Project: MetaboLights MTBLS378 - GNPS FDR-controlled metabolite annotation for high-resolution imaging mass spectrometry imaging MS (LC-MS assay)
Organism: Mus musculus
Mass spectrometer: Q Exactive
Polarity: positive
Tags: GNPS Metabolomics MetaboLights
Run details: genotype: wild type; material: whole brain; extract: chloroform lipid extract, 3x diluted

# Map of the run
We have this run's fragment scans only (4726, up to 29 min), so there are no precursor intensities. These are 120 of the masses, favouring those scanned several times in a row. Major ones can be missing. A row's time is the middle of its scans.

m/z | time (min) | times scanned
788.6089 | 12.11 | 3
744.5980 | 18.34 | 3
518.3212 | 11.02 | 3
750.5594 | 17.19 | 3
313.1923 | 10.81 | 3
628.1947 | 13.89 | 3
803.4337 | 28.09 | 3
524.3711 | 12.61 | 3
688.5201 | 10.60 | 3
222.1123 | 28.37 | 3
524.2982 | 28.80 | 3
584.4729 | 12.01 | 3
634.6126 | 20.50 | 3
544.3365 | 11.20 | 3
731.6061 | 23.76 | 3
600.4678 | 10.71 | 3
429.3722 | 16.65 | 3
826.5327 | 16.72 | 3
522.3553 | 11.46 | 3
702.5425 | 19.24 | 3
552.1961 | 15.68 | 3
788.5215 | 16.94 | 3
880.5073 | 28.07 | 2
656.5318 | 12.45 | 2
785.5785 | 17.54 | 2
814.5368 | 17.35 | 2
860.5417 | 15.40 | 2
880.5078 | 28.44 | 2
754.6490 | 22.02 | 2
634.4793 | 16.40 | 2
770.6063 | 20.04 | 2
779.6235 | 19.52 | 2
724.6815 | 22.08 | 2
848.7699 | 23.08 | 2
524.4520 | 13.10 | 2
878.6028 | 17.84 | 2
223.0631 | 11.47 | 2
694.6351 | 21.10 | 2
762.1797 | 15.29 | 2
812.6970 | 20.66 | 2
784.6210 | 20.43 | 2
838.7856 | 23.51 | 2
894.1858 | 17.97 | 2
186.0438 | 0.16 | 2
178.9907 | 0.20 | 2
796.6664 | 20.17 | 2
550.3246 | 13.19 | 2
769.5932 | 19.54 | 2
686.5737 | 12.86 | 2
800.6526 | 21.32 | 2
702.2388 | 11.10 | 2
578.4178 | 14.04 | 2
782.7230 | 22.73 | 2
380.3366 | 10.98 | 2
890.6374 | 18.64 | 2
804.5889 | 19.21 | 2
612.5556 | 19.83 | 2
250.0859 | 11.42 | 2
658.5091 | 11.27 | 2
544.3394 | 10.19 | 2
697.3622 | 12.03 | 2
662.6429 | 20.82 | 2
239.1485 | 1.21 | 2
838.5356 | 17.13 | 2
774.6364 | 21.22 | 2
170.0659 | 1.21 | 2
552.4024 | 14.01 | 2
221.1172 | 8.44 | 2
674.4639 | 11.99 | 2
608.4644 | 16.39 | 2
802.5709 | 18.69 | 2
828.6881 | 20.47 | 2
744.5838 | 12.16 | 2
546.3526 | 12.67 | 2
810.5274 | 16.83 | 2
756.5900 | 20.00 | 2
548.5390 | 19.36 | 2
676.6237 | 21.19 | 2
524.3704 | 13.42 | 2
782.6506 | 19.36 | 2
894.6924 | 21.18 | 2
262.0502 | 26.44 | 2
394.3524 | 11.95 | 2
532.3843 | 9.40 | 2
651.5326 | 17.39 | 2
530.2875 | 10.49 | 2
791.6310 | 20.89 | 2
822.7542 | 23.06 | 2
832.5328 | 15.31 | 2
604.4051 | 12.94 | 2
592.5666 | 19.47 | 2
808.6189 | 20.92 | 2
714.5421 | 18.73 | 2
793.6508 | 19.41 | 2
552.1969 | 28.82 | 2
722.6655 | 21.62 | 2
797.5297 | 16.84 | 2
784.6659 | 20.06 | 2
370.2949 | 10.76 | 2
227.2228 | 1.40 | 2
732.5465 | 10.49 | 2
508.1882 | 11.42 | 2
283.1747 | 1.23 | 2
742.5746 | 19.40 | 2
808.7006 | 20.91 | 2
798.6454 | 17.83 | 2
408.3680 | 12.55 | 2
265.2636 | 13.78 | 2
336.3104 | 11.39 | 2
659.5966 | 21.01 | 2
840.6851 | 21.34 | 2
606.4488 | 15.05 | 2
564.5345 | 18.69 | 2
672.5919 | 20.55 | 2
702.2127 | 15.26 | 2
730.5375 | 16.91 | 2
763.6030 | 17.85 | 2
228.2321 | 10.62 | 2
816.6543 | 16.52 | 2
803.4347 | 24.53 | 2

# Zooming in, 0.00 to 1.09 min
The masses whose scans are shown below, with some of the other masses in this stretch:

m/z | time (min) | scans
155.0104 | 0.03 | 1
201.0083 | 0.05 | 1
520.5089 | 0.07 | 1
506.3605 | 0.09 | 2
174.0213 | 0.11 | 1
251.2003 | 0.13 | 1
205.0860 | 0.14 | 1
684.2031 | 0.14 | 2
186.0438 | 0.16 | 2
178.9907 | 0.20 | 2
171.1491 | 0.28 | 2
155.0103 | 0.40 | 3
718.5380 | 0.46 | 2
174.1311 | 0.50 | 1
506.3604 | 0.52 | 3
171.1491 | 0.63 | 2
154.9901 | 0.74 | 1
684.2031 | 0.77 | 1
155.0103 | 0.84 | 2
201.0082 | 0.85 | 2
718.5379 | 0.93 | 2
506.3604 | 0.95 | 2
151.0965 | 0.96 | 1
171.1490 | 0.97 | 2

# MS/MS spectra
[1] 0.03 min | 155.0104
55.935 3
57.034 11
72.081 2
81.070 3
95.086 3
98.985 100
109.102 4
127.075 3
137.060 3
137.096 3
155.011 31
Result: The ion is C3H8O5P+. A better scan would help confirm this.
Peak assignments:
m/z 155.011 C3H8O5P+ (precursor)
m/z 98.985 H4O4P+ (loss of C3H4O)
m/z 57.034 C3H5O+ (loss of H3PO4)

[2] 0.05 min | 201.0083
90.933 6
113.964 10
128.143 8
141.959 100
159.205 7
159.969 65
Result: Likely inorganic or metal-containing ion.

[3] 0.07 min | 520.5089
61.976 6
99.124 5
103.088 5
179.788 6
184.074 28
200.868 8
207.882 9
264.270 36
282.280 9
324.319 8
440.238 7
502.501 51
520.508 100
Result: [M+H-H2O]+ of Cer 18:1;O2/16:0, C34H67NO3 (rule-based lipid annotation). Double-bond positions are not determined.
Peak assignments:
m/z 520.508 C34H66NO2+ (precursor)
m/z 502.501 C34H64NO+ (loss of H2O)
m/z 282.280 C18H36NO+
m/z 264.270 C18H34N+

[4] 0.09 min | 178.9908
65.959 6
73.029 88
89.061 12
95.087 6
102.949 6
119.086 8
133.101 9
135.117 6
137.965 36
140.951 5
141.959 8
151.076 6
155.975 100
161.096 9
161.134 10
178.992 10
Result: No annotation.

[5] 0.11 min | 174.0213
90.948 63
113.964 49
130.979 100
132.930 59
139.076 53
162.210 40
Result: Likely inorganic or metal-containing ion.

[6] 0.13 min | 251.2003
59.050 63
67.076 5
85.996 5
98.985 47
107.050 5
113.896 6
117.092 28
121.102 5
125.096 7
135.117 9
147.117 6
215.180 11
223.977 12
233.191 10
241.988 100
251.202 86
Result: Ion formula probably C16H27O2+.

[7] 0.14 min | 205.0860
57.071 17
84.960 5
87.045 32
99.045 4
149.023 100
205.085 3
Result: The ion is C12H13O3+.
Peak assignments:
m/z 205.085 C12H13O3+ (precursor)
m/z 149.023 C8H5O3+ (loss of C4H8)
m/z 99.045 C5H7O2+ (loss of C7H6O)
m/z 87.045 C4H7O2+ (loss of C8H6O)
m/z 57.071 C4H9+ (loss of C8H4O3)

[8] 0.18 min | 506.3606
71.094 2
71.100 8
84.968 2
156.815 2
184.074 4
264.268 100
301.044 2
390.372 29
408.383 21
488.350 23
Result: [M+H]+ of CerP 26:1;O2, C26H52NO6P.
Peak assignments:
m/z 488.350 C26H51NO5P+ (loss of H2O)
m/z 408.383 C26H50NO2+ (loss of H3PO4)
m/z 264.268 C18H34N+

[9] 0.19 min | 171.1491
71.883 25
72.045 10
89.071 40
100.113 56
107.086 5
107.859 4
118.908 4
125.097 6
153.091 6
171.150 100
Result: C9H19N2O+; most likely C9H18N2O as [M+H]+. No structure assigned.
Peak assignments:
m/z 171.150 C9H19N2O+ (precursor)
m/z 125.097 C8H13O+ (loss of CH6N2)
m/z 107.086 C8H11+
m/z 100.113 C6H14N+ (loss of C3H5NO)
m/z 89.071 C3H9N2O+ (loss of C6H10)
m/z 72.045 C3H6NO+ (loss of C6H13N)

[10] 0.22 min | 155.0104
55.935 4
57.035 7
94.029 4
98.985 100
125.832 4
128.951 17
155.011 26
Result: The ion is C3H8O5P+.
Peak assignments:
m/z 155.011 C3H8O5P+ (precursor)
m/z 98.985 H4O4P+ (loss of C3H4O)

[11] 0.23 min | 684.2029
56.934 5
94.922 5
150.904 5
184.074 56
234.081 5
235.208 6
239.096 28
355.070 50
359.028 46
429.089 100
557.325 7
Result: Likely siloxane background ion.

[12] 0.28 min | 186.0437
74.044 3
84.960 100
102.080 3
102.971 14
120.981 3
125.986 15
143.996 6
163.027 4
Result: Likely calcium adduct ion: CaC6H12NO3+.

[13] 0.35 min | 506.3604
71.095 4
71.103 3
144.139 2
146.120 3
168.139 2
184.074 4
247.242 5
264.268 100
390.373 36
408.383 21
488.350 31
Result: [M+H]+ of CerP 26:1;O2, C26H52NO6P.
Peak assignments:
m/z 488.350 C26H51NO5P+ (loss of H2O)
m/z 408.383 C26H50NO2+ (loss of H3PO4)
m/z 264.268 C18H34N+
m/z 247.242 C18H31+

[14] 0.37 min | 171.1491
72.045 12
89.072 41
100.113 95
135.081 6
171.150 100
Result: C9H19N2O+; most likely C9H18N2O as [M+H]+. No structure assigned.
Peak assignments:
m/z 171.150 C9H19N2O+ (precursor)
m/z 100.113 C6H14N+ (loss of C3H5NO)
m/z 89.072 C3H9N2O+ (loss of C6H10)
m/z 72.045 C3H6NO+ (loss of C6H13N)
Chance of each structure for C9H18N2O [M+H]+:
2-amino-N-cyclohexylpropanamide, CC(N)C(=O)NC1CCCCC1: 0.07
1-Cyclohexyl-3-ethylurea, CCNC(=O)NC1CCCCC1: 0.06
none of these: 0.87

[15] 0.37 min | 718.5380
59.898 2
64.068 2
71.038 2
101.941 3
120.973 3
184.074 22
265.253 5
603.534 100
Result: The ion is C39H77NO8P+.
Peak assignments:
m/z 265.253 C18H33O+

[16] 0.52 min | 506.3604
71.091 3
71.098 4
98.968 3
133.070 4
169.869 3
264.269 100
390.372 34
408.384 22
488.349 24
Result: [M+H]+ of CerP 26:1;O2, C26H52NO6P.
Peak assignments:
m/z 488.349 C26H51NO5P+ (loss of H2O)
m/z 408.384 C26H50NO2+ (loss of H3PO4)
m/z 264.269 C18H34N+

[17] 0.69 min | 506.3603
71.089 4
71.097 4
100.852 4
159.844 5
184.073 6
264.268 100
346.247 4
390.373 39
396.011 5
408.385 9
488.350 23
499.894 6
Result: [M+H]+ of CerP 26:1;O2, C26H52NO6P.
Peak assignments:
m/z 488.350 C26H51NO5P+ (loss of H2O)
m/z 408.385 C26H50NO2+ (loss of H3PO4)
m/z 264.268 C18H34N+

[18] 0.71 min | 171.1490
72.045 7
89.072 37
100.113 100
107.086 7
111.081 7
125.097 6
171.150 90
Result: C9H19N2O+; most likely C9H18N2O as [M+H]+. No structure assigned.
Peak assignments:
m/z 171.150 C9H19N2O+ (precursor)
m/z 125.097 C8H13O+ (loss of CH6N2)
m/z 111.081 C7H11O+ (loss of C2H8N2)
m/z 107.086 C8H11+
m/z 100.113 C6H14N+ (loss of C3H5NO)
m/z 89.072 C3H9N2O+ (loss of C6H10)
m/z 72.045 C3H6NO+ (loss of C6H13N)
Chance of each structure for C9H18N2O [M+H]+:
1-Cyclohexyl-3-ethylurea, CCNC(=O)NC1CCCCC1: 0.11
2-amino-N-cyclohexylpropanamide, CC(N)C(=O)NC1CCCCC1: 0.07
none of these: 0.82

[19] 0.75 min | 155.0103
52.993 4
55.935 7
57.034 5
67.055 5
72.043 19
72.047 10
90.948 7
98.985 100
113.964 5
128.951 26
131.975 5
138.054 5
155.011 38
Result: The ion is C3H8O5P+. A better scan would help confirm this.
Peak assignments:
m/z 155.011 C3H8O5P+ (precursor)
m/z 98.985 H4O4P+ (loss of C3H4O)
m/z 57.034 C3H5O+ (loss of H3PO4)

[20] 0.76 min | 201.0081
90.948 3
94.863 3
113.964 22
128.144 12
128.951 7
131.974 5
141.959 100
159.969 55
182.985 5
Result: Likely inorganic or metal-containing ion.

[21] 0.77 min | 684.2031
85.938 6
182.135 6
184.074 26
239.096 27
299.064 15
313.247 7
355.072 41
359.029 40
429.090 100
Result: Likely siloxane background ion.

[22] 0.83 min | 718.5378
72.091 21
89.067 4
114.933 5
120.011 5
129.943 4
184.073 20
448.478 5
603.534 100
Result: The ion is C39H77NO8P+.

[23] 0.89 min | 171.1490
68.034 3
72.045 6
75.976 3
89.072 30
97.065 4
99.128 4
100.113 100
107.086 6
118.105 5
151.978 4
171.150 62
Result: C9H19N2O+; most likely C9H18N2O as [M+H]+. No structure assigned.
Peak assignments:
m/z 171.150 C9H19N2O+ (precursor)
m/z 107.086 C8H11+
m/z 100.113 C6H14N+ (loss of C3H5NO)
m/z 97.065 C6H9O+ (loss of C3H10N2)
m/z 89.072 C3H9N2O+ (loss of C6H10)
m/z 72.045 C3H6NO+ (loss of C6H13N)
Chance of each structure for C9H18N2O [M+H]+:
3-amino-N-cyclohexylpropanamide, NCCC(=O)NC1CCCCC1: 0.04
1-Cyclohexyl-3-ethylurea, CCNC(=O)NC1CCCCC1: 0.04
2-amino-N-cyclohexylpropanamide, CC(N)C(=O)NC1CCCCC1: 0.03
none of these: 0.89

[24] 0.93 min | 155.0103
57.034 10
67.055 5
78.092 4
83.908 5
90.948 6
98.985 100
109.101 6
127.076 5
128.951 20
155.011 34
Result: The ion is C3H8O5P+.
Peak assignments:
m/z 155.011 C3H8O5P+ (precursor)
m/z 98.985 H4O4P+ (loss of C3H4O)
m/z 57.034 C3H5O+ (loss of H3PO4)

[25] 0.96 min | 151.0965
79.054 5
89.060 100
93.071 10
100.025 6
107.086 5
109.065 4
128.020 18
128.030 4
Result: Tentatively Triethylene glycol, OCCOCCOCCO or a related isomer (C6H14O4, [M+H]+). Likely class: Organooxygen compounds.
Peak assignments:
m/z 89.060 C4H9O2+ (loss of C2H6O2)
m/z 79.054 C6H7+
Chance of each structure for C6H14O4 [M+H]+:
Triethylene glycol, OCCOCCOCCO: 0.46
none of these: 0.54

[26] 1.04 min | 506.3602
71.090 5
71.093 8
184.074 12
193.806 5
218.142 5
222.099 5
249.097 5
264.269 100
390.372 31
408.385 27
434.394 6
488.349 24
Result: [M+H]+ of CerP 26:1;O2, C26H52NO6P.
Peak assignments:
m/z 488.349 C26H51NO5P+ (loss of H2O)
m/z 408.385 C26H50NO2+ (loss of H3PO4)
m/z 264.269 C18H34N+

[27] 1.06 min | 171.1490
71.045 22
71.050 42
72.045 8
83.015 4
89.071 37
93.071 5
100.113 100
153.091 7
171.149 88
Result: C9H19N2O+; most likely C9H18N2O as [M+H]+. No structure assigned.
Peak assignments:
m/z 171.149 C9H19N2O+ (precursor)
m/z 100.113 C6H14N+ (loss of C3H5NO)
m/z 89.071 C3H9N2O+ (loss of C6H10)
m/z 72.045 C3H6NO+ (loss of C6H13N)
m/z 71.050 C4H7O+ (loss of C5H12N2)

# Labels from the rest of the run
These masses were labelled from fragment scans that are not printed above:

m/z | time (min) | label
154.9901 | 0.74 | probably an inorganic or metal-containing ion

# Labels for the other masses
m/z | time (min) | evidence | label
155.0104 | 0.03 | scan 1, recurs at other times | probably C3H8O5P+ (perhaps background, or a peak's tail)
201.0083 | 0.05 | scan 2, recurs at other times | probably an inorganic or metal-containing ion (perhaps background, or a peak's tail)
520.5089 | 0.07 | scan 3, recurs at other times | Cer 18:1;O2/16:0, C34H67NO3 [M+H-H2O]+ (perhaps background, or a peak's tail)
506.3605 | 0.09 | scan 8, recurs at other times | CerP 26:1;O2, C26H52NO6P [M+H]+ (perhaps background, or a peak's tail)
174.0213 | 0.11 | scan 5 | probably an inorganic or metal-containing ion
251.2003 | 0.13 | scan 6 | tentatively C16H27O2+
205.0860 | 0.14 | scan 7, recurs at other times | C12H13O3+ (perhaps background, or a peak's tail)
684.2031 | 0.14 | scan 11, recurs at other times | probably a siloxane background ion (perhaps background, or a peak's tail)
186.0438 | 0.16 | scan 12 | probably a calcium adduct ion
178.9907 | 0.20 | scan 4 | unassigned
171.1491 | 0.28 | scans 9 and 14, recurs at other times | probably C9H18N2O [M+H]+ (perhaps background, or a peak's tail)
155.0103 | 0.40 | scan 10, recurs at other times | C3H8O5P+ (perhaps background, or a peak's tail)
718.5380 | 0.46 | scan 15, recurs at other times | C39H77NO8P+ (perhaps background, or a peak's tail)
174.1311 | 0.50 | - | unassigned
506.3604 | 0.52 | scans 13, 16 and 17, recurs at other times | CerP 26:1;O2, C26H52NO6P [M+H]+ (perhaps background, or a peak's tail)
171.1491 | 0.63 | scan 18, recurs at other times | probably C9H18N2O [M+H]+ (perhaps background, or a peak's tail)
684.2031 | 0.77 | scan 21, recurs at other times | probably a siloxane background ion (perhaps background, or a peak's tail)
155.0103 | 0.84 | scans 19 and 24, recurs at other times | probably C3H8O5P+ (perhaps background, or a peak's tail)
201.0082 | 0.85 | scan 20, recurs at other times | probably an inorganic or metal-containing ion (perhaps background, or a peak's tail)
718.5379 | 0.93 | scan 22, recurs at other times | C39H77NO8P+ (perhaps background, or a peak's tail)
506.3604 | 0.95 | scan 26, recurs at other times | CerP 26:1;O2, C26H52NO6P [M+H]+ (perhaps background, or a peak's tail)
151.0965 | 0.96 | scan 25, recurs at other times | tentatively Triethylene glycol or an isomer, C6H14O4 [M+H]+, usually a lab contaminant (perhaps background, or a peak's tail)
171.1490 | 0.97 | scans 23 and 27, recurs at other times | probably C9H18N2O [M+H]+ (perhaps background, or a peak's tail)